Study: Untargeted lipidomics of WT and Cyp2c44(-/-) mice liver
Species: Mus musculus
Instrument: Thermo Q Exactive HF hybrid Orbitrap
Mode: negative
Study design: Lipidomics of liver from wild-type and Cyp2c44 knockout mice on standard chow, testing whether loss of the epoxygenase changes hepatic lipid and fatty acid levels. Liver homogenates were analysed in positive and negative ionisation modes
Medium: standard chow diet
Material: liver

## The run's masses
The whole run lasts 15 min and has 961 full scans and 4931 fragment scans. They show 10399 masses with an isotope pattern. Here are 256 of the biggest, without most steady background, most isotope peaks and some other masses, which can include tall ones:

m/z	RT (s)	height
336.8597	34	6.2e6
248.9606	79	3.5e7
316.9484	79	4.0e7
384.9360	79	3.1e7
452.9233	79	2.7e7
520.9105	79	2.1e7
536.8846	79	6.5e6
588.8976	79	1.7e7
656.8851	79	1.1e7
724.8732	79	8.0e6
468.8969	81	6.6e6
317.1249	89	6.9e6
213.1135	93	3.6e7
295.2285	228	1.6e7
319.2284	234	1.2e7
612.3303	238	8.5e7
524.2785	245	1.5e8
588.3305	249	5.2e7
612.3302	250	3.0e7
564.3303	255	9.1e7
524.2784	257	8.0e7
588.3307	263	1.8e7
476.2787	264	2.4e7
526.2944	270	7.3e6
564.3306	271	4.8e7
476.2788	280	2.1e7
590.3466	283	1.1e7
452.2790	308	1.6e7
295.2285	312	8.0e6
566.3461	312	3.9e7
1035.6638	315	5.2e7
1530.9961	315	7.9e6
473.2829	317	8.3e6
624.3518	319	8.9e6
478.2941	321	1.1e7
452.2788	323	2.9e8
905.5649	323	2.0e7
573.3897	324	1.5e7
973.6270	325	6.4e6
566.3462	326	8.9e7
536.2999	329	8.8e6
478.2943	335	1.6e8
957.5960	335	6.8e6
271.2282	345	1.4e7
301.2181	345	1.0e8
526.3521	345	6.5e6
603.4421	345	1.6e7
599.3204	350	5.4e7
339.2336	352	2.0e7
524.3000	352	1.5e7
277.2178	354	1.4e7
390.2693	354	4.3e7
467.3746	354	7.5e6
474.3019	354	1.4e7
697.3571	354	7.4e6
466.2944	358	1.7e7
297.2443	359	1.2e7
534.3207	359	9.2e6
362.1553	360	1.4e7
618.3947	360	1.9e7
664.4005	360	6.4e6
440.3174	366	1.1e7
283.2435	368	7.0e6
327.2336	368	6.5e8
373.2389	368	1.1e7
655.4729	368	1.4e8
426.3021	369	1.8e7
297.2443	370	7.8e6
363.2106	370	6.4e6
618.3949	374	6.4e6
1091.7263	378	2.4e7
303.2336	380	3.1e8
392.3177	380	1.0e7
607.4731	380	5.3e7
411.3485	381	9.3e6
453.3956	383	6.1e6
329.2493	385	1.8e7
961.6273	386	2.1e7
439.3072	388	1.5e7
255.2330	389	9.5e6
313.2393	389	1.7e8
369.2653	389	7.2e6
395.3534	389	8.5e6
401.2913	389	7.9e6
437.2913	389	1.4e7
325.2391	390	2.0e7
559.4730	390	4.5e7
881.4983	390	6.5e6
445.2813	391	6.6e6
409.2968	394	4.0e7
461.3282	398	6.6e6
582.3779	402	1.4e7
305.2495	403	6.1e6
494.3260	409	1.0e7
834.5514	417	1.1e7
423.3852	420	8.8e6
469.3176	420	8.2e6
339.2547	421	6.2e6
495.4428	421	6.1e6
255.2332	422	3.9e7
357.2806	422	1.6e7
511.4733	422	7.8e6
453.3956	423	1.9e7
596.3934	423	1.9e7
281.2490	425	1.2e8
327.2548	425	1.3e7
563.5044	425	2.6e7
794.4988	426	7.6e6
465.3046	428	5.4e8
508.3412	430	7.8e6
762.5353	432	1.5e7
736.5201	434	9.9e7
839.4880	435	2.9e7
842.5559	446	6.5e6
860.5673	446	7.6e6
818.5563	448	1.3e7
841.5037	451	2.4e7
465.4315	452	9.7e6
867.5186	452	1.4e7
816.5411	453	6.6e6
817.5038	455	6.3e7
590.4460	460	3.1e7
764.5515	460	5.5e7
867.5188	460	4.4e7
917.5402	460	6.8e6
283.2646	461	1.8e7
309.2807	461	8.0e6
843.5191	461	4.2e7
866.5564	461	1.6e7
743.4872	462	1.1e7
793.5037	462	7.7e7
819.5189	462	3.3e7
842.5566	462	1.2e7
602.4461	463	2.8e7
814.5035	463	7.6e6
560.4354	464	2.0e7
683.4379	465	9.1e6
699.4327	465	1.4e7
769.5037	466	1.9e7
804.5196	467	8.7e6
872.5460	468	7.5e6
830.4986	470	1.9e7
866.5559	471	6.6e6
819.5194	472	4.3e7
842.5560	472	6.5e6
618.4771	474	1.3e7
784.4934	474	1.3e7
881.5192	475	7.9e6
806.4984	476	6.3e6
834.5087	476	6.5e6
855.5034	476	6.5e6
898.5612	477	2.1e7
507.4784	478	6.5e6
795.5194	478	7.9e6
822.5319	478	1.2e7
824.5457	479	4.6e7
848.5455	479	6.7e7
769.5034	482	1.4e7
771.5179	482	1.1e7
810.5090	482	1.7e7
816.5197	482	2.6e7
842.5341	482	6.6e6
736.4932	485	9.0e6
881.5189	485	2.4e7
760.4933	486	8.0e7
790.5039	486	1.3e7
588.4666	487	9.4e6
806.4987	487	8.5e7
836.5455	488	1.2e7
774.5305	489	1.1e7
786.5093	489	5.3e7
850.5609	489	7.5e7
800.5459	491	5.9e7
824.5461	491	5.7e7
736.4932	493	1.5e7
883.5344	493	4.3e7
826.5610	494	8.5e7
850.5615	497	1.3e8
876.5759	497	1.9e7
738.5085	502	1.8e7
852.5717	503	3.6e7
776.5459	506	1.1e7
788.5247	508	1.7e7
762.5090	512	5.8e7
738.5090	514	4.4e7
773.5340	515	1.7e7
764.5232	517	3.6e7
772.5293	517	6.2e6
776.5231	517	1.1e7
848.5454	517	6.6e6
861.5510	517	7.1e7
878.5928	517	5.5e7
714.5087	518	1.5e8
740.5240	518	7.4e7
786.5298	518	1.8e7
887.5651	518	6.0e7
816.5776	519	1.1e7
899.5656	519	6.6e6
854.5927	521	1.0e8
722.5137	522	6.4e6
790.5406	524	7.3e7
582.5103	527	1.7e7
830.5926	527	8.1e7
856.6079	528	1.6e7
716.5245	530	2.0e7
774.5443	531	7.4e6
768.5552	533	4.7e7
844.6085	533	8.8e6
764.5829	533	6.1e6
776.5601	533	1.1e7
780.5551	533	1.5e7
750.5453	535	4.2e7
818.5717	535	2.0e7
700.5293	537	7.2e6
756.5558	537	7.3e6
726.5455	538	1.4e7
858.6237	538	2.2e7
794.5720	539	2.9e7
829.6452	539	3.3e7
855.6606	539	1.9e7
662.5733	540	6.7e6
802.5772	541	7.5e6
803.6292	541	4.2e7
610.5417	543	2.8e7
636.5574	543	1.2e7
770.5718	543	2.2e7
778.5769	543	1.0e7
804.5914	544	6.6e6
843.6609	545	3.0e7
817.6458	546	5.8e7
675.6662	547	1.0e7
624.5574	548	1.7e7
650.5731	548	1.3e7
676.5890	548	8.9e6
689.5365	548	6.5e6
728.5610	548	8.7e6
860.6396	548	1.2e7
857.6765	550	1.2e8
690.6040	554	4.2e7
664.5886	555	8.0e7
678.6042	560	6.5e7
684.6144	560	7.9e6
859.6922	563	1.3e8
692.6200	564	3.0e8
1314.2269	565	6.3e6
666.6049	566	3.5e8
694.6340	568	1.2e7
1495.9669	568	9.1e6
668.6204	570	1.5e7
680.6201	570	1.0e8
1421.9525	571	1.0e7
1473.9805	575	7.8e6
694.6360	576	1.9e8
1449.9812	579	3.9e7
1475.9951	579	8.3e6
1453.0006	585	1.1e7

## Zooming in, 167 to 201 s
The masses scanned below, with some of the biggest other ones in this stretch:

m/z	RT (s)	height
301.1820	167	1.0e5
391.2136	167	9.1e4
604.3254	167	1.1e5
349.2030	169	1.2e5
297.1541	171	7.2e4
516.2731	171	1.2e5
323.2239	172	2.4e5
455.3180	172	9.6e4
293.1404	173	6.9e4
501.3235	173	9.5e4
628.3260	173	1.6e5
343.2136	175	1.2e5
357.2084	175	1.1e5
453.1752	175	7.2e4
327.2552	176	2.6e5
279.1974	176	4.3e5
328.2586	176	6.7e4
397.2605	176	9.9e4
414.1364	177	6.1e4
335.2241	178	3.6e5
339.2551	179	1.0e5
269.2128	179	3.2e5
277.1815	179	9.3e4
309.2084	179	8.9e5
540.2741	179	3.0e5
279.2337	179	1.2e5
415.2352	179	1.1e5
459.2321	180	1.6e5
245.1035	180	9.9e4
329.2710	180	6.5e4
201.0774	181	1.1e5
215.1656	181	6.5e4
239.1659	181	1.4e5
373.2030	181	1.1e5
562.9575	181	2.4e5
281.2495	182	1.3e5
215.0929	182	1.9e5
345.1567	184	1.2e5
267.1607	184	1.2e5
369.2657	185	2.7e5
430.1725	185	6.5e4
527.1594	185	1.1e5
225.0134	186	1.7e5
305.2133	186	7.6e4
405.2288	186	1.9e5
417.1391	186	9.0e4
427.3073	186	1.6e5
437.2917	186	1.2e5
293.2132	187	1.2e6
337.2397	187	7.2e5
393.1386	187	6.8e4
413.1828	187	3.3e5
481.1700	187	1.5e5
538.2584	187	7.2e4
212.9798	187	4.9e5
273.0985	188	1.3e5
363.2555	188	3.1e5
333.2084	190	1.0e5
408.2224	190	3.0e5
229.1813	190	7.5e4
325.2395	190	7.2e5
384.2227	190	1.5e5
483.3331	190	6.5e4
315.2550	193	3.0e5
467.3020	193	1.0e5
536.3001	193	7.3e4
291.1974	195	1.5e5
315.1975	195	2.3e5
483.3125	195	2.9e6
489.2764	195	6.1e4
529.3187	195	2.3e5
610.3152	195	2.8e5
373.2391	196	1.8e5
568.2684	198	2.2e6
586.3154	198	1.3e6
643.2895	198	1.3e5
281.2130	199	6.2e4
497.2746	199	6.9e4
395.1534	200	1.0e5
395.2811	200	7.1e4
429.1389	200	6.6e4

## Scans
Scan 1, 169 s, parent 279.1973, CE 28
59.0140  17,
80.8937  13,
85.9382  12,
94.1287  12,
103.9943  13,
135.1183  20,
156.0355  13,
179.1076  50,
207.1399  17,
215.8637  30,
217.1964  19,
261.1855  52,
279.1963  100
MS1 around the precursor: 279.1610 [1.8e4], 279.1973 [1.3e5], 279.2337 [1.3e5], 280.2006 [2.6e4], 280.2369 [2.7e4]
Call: [M-H]- of FA 17:3;O, C17H28O3.
Assigned peaks:
  59.0140: C2H3O2-
  135.1183: C10H15-
  179.1076: C11H15O2-
  207.1399: C13H19O2- (C4H8O lost)
  217.1964: C16H25- (CH2O3 lost)
  261.1855: C17H25O2- (H2O lost)
  279.1963: precursor

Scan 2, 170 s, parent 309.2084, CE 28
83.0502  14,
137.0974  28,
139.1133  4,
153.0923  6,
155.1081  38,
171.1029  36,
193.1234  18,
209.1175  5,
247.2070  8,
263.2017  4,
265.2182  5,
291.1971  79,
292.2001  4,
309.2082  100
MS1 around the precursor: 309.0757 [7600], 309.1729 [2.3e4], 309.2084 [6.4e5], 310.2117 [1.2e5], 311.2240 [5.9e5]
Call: Likely formula C18H30O4 ([M-H]-, ion C18H29O4-). Likely class: Fatty Acyls.
Assigned peaks:
  83.0502: C5H7O-
  137.0974: C9H13O-
  139.1133: C9H15O-
  153.0923: C9H13O2-
  155.1081: C9H15O2-
  171.1029: C9H15O3-
  193.1234: C12H17O2-
  247.2070: C17H27O- (CH2O3 lost)
  263.2017: C17H27O2- (CH2O2 lost)
  265.2182: C17H29O2- (CO2 lost)
  291.1971: C18H27O3- (H2O lost)
  309.2082: precursor

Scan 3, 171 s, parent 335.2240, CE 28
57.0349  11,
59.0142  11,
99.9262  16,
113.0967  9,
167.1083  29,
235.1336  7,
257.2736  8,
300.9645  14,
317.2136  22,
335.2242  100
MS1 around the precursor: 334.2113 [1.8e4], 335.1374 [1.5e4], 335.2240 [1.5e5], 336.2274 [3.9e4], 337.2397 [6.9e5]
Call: Composition C20H31O4-; not identified further.
Assigned peaks:
  57.0349: C3H5O-
  59.0142: C2H3O2-
  113.0967: C7H13O-
  167.1083: C10H15O2-
  235.1336: C14H19O3-
  317.2136: C20H29O3- (H2O lost)
  335.2242: precursor

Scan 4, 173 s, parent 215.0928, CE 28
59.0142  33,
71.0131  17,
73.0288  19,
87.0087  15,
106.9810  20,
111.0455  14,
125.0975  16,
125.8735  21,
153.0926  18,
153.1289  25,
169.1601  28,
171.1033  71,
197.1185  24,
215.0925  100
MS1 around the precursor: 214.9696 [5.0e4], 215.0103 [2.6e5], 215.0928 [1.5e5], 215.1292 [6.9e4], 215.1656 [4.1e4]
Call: Composition C10H15O5-; not identified further.
Assigned peaks:
  59.0142: C2H3O2-
  71.0131: C3H3O2-
  73.0288: C3H5O2-
  87.0087: C3H3O3-
  111.0455: C6H7O2-
  125.0975: C8H13O- (C2H2O4 lost)
  153.0926: C9H13O2- (CH2O3 lost)
  171.1033: C9H15O3- (CO2 lost)
  215.0925: precursor

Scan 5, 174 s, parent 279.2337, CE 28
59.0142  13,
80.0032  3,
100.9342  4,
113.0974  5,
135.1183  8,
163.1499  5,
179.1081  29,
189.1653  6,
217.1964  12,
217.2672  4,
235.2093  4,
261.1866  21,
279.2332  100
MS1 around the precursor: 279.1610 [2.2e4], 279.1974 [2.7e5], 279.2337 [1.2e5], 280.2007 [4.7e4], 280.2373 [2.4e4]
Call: Likely formula C18H32O2 ([M-H]-, ion C18H31O2-). Likely class: Fatty Acyls.
Assigned peaks:
  59.0142: C2H3O2-
  113.0974: C7H13O-
  135.1183: C10H15-
  163.1499: C12H19-
  179.1081: C11H15O2-
  189.1653: C14H21- (C4H10O2 lost)
  217.1964: C16H25- (C2H6O2 lost)
  279.2332: precursor

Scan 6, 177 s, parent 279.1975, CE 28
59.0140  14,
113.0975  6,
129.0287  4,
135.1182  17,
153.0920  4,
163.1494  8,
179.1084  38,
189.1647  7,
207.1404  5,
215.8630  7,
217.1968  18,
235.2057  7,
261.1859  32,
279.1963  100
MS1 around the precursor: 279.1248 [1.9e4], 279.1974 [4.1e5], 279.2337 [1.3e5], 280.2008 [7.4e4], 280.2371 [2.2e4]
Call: FA 17:3;O, C17H28O3, [M-H]- (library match). Only the carbons, unsaturation and extra oxygens of the chain are known.
Assigned peaks:
  59.0140: C2H3O2-
  113.0975: C7H13O-
  135.1182: C10H15-
  163.1494: C12H19-
  179.1084: C11H15O2-
  189.1647: C14H21- (C3H6O3 lost)
  217.1968: C16H25- (CH2O3 lost)
  261.1859: C17H25O2- (H2O lost)
  279.1963: precursor

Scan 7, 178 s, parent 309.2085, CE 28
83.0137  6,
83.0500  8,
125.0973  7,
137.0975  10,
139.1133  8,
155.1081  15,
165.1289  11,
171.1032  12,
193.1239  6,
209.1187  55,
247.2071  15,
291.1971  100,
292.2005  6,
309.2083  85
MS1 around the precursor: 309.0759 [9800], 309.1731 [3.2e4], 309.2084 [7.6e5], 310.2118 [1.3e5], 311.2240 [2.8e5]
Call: Likely formula C18H30O4 ([M-H]-, ion C18H29O4-). Likely class: Fatty Acyls.
Assigned peaks:
  83.0137: C4H3O2-
  83.0500: C5H7O-
  125.0973: C8H13O-
  137.0975: C9H13O-
  139.1133: C9H15O-
  155.1081: C9H15O2-
  165.1289: C11H17O-
  171.1032: C9H15O3-
  193.1239: C12H17O2-
  209.1187: C12H17O3-
  247.2071: C17H27O- (CH2O3 lost)
  291.1971: C18H27O3- (H2O lost)
  309.2083: precursor

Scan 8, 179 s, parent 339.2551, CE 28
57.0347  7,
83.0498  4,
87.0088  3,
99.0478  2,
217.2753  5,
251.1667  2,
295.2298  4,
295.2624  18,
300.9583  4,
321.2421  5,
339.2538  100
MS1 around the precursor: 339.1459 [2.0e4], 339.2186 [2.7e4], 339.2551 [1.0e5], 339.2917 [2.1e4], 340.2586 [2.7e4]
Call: Tentative composition C20H35O4-. The spectrum may be mixed.

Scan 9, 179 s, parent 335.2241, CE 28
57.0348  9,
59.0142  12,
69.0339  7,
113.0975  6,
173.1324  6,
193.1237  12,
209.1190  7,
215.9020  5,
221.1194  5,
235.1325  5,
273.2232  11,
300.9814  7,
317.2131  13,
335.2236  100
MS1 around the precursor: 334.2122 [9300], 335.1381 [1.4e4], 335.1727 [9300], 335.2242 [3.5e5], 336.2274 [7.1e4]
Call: Composition C20H31O4-; not identified further.
Assigned peaks:
  57.0348: C3H5O-
  59.0142: C2H3O2-
  69.0339: C4H5O-
  113.0975: C7H13O-
  193.1237: C12H17O2-
  209.1190: C12H17O3-
  221.1194: C13H17O3-
  273.2232: C19H29O- (CH2O3 lost)
  317.2131: C20H29O3- (H2O lost)
  335.2236: precursor

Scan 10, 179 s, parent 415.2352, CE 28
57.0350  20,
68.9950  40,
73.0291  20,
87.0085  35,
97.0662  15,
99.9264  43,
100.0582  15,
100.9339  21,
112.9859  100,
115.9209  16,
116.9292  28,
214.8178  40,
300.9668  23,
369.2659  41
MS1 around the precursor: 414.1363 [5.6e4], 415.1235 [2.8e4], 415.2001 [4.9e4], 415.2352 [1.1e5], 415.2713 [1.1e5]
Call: Low-mass fragments fit 97.0662 C6H9O-, 87.0085 C3H3O3-, 73.0291 C3H5O2-, 57.0350 C3H5O-. The spectrum may be mixed.

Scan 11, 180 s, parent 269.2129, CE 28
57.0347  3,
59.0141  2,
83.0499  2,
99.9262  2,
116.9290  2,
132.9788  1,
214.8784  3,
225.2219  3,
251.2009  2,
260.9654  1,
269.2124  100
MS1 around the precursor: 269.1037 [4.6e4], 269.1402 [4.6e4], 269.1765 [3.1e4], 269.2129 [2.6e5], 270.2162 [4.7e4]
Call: Tentative composition C16H29O3-.

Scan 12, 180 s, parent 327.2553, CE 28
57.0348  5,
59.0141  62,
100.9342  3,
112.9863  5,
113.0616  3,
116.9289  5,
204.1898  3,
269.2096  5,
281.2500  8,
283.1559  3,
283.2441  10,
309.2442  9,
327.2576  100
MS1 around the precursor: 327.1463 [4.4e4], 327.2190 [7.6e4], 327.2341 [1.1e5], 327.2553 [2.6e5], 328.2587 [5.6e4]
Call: Candidate ion formulas, none certain: C19H35O4- 0.93. If C19H35O4-: fragments: 309.2442 C19H33O3-, 281.2500 C18H33O2-, 113.0616 C6H9O2-, 59.0141 C2H3O2-, 57.0348 C3H5O-. The spectrum may be mixed.

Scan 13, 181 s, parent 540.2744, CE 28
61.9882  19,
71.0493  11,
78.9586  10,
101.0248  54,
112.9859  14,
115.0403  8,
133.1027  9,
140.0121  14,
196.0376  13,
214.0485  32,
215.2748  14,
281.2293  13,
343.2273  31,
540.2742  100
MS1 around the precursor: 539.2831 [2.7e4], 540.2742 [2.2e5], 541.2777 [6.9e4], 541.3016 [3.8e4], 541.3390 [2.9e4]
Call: Tentative composition C27H43NO8P-. The call may need more than this one scan.
Assigned peaks:
  78.9586: O3P-
  101.0248: C4H5O3-
  115.0403: C5H7O3-
  133.1027: C10H13-
  140.0121: C2H7NO4P-
  196.0376: C5H11NO5P-
  214.0485: C5H13NO6P-
  540.2742: precursor

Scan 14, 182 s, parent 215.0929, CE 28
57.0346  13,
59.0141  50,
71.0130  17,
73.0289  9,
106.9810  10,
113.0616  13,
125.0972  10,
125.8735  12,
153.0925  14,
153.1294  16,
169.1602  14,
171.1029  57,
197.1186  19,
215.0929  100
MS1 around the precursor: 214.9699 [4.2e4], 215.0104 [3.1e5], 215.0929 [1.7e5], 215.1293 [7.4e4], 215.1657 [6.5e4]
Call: Composition C10H15O5-; not identified further.
Assigned peaks:
  57.0346: C3H5O-
  59.0141: C2H3O2-
  71.0130: C3H3O2-
  73.0289: C3H5O2-
  113.0616: C6H9O2-
  125.0972: C8H13O- (C2H2O4 lost)
  153.0925: C9H13O2- (CH2O3 lost)
  171.1029: C9H15O3- (CO2 lost)
  215.0929: precursor

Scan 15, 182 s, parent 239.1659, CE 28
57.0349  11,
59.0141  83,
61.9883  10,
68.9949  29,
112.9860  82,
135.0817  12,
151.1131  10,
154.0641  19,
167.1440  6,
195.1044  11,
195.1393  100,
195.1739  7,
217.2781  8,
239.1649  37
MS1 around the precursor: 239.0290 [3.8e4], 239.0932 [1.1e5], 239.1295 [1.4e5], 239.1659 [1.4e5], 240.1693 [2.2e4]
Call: Tentative composition C14H23O3-. The spectrum may be mixed.
Assigned peaks:
  57.0349: C3H5O-
  59.0141: C2H3O2-
  135.0817: C9H11O-
  151.1131: C10H15O- (C4H8O2 lost)
  154.0641: C8H10O3-•
  167.1440: C11H19O- (C3H4O2 lost)
  195.1393: C12H19O2- (C2H4O lost)
  239.1649: precursor

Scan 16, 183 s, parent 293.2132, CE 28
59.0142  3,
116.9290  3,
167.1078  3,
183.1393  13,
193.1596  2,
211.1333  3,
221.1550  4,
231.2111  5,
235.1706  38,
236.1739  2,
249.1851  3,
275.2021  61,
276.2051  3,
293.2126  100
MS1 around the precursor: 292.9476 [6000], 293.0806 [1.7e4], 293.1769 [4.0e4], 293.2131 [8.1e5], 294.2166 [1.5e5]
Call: A weak lead: FA 18:3;O, C18H30O3, [M-H]-.
Assigned peaks:
  59.0142: C2H3O2-
  167.1078: C10H15O2-
  183.1393: C11H19O2-
  211.1333: C12H19O3- (C6H10 lost)
  221.1550: C14H21O2- (C4H8O lost)
  235.1706: C15H23O2- (C3H6O lost)
  275.2021: C18H27O2- (H2O lost)
  293.2126: precursor

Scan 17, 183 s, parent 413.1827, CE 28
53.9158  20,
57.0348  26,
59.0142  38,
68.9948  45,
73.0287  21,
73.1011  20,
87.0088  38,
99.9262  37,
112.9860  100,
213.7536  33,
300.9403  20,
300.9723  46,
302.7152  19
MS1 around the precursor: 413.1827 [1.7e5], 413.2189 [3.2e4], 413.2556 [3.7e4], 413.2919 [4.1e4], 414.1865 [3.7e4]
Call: Low-mass fragments fit 87.0088 C3H3O3-, 59.0142 C2H3O2-, 57.0348 C3H5O-. The spectrum may be mixed.

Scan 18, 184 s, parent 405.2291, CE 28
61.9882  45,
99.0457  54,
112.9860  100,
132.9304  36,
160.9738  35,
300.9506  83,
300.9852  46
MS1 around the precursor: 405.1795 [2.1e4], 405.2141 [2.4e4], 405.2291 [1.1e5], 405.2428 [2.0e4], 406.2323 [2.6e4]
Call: Tentative composition C23H33O6-. Another ion of the same compound would help confirm this. Much of the strong signal is not assigned to this ion.

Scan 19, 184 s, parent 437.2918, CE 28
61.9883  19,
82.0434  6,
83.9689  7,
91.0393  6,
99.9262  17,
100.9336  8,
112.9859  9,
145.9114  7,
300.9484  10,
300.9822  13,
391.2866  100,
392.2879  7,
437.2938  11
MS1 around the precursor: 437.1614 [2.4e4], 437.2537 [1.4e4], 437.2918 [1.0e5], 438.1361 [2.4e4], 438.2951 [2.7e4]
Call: Tentative composition C25H41O6-.
Assigned peaks:
  91.0393: C3H7O3-
  391.2866: C24H39O4- (CH2O2 lost)
  437.2938: precursor

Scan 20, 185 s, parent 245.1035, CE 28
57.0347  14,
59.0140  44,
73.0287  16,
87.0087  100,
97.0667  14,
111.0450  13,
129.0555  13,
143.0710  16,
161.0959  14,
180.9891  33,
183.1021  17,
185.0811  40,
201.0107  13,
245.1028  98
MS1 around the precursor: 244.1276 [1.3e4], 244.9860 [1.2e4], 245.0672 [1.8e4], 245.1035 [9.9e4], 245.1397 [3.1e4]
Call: Composition C11H17O6-; not identified further.
Assigned peaks:
  57.0347: C3H5O-
  59.0140: C2H3O2-
  73.0287: C3H5O2-
  87.0087: C3H3O3-
  97.0667: C6H9O-
  111.0450: C6H7O2-
  129.0555: C6H9O3-
  143.0710: C7H11O3-
  183.1021: C10H15O3- (CH2O3 lost)
  245.1028: precursor

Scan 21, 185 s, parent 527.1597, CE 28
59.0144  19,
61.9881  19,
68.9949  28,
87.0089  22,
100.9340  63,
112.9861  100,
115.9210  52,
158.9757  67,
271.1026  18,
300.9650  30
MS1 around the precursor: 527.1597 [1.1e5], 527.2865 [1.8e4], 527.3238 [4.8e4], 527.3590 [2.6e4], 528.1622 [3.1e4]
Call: Low-mass fragments fit 87.0089 C3H3O3-, 59.0144 C2H3O2-. The spectrum may be mixed.

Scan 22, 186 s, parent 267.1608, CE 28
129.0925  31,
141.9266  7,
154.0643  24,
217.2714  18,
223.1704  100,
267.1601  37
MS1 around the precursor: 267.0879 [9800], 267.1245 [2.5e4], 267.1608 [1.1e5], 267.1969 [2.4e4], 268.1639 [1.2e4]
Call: Composition C15H23O4-; not identified further.
Assigned peaks:
  129.0925: C7H13O2-
  154.0643: C8H10O3-•
  223.1704: C14H23O2- (CO2 lost)
  267.1601: precursor

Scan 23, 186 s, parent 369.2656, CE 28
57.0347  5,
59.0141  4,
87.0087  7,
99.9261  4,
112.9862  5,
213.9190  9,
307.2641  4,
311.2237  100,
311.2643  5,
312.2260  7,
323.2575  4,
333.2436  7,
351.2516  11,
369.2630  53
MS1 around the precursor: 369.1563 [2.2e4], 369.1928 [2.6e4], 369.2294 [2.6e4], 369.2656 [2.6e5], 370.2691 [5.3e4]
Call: Candidate ion formulas, none certain: C21H37O5- 0.93. If C21H37O5-: fragment formulas: 333.2436 C21H33O3-, 311.2237 C18H31O4-, 87.0087 C3H3O3-, 59.0141 C2H3O2-, 57.0347 C3H5O-.

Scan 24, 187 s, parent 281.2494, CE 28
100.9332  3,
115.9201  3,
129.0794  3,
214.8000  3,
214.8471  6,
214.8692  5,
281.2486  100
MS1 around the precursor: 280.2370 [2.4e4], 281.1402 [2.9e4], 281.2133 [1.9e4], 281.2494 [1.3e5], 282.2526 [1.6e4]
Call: Tentative composition C18H33O2-.

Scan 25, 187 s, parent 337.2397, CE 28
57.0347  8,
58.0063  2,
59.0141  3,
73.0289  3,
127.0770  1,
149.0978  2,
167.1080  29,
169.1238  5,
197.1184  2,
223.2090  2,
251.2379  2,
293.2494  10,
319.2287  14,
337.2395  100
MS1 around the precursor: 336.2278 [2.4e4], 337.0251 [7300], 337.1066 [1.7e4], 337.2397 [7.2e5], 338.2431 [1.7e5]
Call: Likely formula C20H34O4 ([M-H]-, ion C20H33O4-). This scan alone may not settle the call.
Assigned peaks:
  57.0347: C3H5O-
  59.0141: C2H3O2-
  73.0289: C3H5O2-
  127.0770: C7H11O2-
  149.0978: C10H13O-
  167.1080: C10H15O2-
  169.1238: C10H17O2-
  197.1184: C11H17O3-
  251.2379: C17H31O- (C3H2O3 lost)
  293.2494: C19H33O2- (CO2 lost)
  319.2287: C20H31O3- (H2O lost)
  337.2395: precursor

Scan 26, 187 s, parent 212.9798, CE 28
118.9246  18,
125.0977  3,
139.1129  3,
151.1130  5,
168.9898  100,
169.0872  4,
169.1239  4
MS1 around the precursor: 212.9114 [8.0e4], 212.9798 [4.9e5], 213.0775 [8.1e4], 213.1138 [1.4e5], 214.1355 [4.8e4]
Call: [M-H]- of C4HF7O2; probably PFBA, O=C(O)C(F)(F)C(F)(F)C(F)(F)F or a near isomer. Likely class: Alkyl halides.
Chance of each structure for C4HF7O2 [M-H]-:
  PFBA, O=C(O)C(F)(F)C(F)(F)C(F)(F)F (0.48)
  other (0.52)
Assigned peaks:
  168.9898: C3F7- (CO2 lost)

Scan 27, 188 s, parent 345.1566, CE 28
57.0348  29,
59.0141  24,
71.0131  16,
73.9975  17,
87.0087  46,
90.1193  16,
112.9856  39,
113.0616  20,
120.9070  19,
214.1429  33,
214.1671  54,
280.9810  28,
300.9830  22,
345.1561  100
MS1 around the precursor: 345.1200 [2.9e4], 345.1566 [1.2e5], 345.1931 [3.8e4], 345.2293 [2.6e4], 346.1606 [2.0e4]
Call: Tentative composition C16H25O8-. The call may need more than this one scan. The spectrum may be mixed.

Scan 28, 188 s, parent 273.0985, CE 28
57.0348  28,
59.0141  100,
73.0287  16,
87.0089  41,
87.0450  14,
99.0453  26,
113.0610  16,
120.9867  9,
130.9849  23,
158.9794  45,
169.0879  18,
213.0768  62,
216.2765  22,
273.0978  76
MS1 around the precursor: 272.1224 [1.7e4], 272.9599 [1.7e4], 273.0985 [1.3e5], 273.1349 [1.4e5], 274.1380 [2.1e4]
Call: Composition C12H17O7-; not identified further.
Assigned peaks:
  57.0348: C3H5O-
  59.0141: C2H3O2-
  73.0287: C3H5O2-
  87.0089: C3H3O3-
  87.0450: C4H7O2-
  99.0453: C5H7O2-
  113.0610: C6H9O2-
  169.0879: C9H13O3-
  213.0768: C10H13O5- (C2H4O2 lost)
  273.0978: precursor

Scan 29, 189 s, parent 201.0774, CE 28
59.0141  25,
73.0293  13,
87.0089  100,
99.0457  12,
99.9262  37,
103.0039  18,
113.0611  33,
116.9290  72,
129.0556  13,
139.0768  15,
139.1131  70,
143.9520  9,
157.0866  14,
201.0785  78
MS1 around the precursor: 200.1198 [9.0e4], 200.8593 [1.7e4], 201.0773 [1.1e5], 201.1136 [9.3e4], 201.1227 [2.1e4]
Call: Tentative composition C9H13O5-. The call may need more than this one scan. The spectrum may be mixed.
Assigned peaks:
  59.0141: C2H3O2-
  73.0293: C3H5O2-
  87.0089: C3H3O3-
  99.0457: C5H7O2-
  103.0039: C3H3O4- (C6H10O lost)
  113.0611: C6H9O2- (C3H4O3 lost)
  129.0556: C6H9O3- (C3H4O2 lost)
  139.0768: C8H11O2- (CH2O3 lost)
  157.0866: C8H13O3- (CO2 lost)
  201.0785: precursor

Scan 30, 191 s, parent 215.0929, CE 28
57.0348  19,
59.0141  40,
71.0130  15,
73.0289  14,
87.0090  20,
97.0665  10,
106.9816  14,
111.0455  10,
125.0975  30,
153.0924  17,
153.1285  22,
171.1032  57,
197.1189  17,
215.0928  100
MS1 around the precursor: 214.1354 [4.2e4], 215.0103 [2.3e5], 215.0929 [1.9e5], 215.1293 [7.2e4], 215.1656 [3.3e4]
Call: Composition C10H15O5-; not identified further.
Assigned peaks:
  57.0348: C3H5O-
  59.0141: C2H3O2-
  71.0130: C3H3O2-
  73.0289: C3H5O2-
  87.0090: C3H3O3-
  97.0665: C6H9O-
  111.0455: C6H7O2-
  125.0975: C8H13O- (C2H2O4 lost)
  153.0924: C9H13O2- (CH2O3 lost)
  171.1032: C9H15O3- (CO2 lost)
  215.0928: precursor

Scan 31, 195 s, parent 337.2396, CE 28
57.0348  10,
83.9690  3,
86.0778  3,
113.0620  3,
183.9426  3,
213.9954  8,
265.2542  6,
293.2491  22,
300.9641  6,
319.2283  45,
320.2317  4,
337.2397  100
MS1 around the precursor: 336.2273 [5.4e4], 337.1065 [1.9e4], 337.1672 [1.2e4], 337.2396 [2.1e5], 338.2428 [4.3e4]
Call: Likely formula C20H34O4 ([M-H]-, ion C20H33O4-).
Assigned peaks:
  57.0348: C3H5O-
  265.2542: C18H33O- (C2O3 lost)
  293.2491: C19H33O2- (CO2 lost)
  319.2283: C20H31O3- (H2O lost)
  337.2397: precursor

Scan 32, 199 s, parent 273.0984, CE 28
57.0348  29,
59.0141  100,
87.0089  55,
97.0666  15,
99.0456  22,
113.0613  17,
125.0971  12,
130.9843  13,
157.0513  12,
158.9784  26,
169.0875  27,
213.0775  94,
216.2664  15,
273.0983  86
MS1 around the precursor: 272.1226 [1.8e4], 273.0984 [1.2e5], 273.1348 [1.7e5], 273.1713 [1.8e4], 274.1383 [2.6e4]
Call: Composition C12H17O7-; not identified further.
Assigned peaks:
  57.0348: C3H5O-
  59.0141: C2H3O2-
  87.0089: C3H3O3-
  97.0666: C6H9O-
  99.0456: C5H7O2-
  113.0613: C6H9O2-
  125.0971: C8H13O-
  157.0513: C7H9O4-
  169.0875: C9H13O3-
  213.0775: C10H13O5- (C2H4O2 lost)
  273.0983: precursor

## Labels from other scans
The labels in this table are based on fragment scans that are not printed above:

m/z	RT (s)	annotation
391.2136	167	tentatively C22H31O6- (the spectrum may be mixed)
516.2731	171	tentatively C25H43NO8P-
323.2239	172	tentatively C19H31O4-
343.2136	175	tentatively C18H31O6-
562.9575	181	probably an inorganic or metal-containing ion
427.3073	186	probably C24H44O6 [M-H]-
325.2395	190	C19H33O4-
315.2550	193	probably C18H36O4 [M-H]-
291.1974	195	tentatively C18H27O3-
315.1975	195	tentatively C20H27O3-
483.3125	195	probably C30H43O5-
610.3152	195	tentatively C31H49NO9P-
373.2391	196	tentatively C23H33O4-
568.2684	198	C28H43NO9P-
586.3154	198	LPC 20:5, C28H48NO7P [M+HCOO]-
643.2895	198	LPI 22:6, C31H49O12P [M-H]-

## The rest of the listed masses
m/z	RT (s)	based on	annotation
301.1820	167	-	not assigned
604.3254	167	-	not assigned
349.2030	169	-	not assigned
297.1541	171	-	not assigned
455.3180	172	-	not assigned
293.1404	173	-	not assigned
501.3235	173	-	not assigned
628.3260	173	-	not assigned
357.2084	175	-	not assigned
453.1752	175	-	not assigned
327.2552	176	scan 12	not assigned
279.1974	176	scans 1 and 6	FA 17:3;O, C17H28O3 [M-H]-
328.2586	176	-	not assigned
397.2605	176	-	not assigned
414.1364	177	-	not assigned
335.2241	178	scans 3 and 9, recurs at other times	C20H31O4- (perhaps background, or a peak's tail)
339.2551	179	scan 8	tentatively C20H35O4- (the spectrum may be mixed)
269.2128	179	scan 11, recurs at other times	tentatively C16H29O3- (perhaps background, or a peak's tail)
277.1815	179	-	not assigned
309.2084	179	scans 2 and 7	probably C18H30O4 [M-H]-
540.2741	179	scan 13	tentatively C27H43NO8P-
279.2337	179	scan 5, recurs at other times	probably C18H32O2 [M-H]- (perhaps background, or a peak's tail)
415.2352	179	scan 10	not assigned
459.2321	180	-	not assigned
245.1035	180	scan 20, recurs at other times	C11H17O6- (perhaps background, or a peak's tail)
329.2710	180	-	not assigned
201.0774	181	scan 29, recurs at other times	tentatively C9H13O5- (the spectrum may be mixed) (perhaps background, or a peak's tail)
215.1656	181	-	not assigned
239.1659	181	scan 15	tentatively C14H23O3- (the spectrum may be mixed)
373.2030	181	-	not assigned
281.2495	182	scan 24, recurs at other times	tentatively C18H33O2- (perhaps background, or a peak's tail)
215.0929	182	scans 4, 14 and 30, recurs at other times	C10H15O5- (perhaps background, or a peak's tail)
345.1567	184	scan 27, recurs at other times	tentatively C16H25O8- (the spectrum may be mixed) (perhaps background, or a peak's tail)
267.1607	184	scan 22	C15H23O4-
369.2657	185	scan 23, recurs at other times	not assigned (perhaps background, or a peak's tail)
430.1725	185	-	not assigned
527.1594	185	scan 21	not assigned
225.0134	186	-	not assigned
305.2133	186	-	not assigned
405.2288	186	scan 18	tentatively C23H33O6- (the spectrum may be mixed)
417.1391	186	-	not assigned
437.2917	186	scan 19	tentatively C25H41O6-
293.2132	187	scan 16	tentatively FA 18:3;O, C18H30O3 [M-H]-
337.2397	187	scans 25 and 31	probably C20H34O4 [M-H]-
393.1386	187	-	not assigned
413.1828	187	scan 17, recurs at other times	not assigned (perhaps background, or a peak's tail)
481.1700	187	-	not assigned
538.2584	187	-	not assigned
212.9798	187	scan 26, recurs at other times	likely PFBA or an isomer, C4HF7O2 [M-H]-, usually a lab contaminant (perhaps background, or a peak's tail)
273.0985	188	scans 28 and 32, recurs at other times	C12H17O7- (perhaps background, or a peak's tail)
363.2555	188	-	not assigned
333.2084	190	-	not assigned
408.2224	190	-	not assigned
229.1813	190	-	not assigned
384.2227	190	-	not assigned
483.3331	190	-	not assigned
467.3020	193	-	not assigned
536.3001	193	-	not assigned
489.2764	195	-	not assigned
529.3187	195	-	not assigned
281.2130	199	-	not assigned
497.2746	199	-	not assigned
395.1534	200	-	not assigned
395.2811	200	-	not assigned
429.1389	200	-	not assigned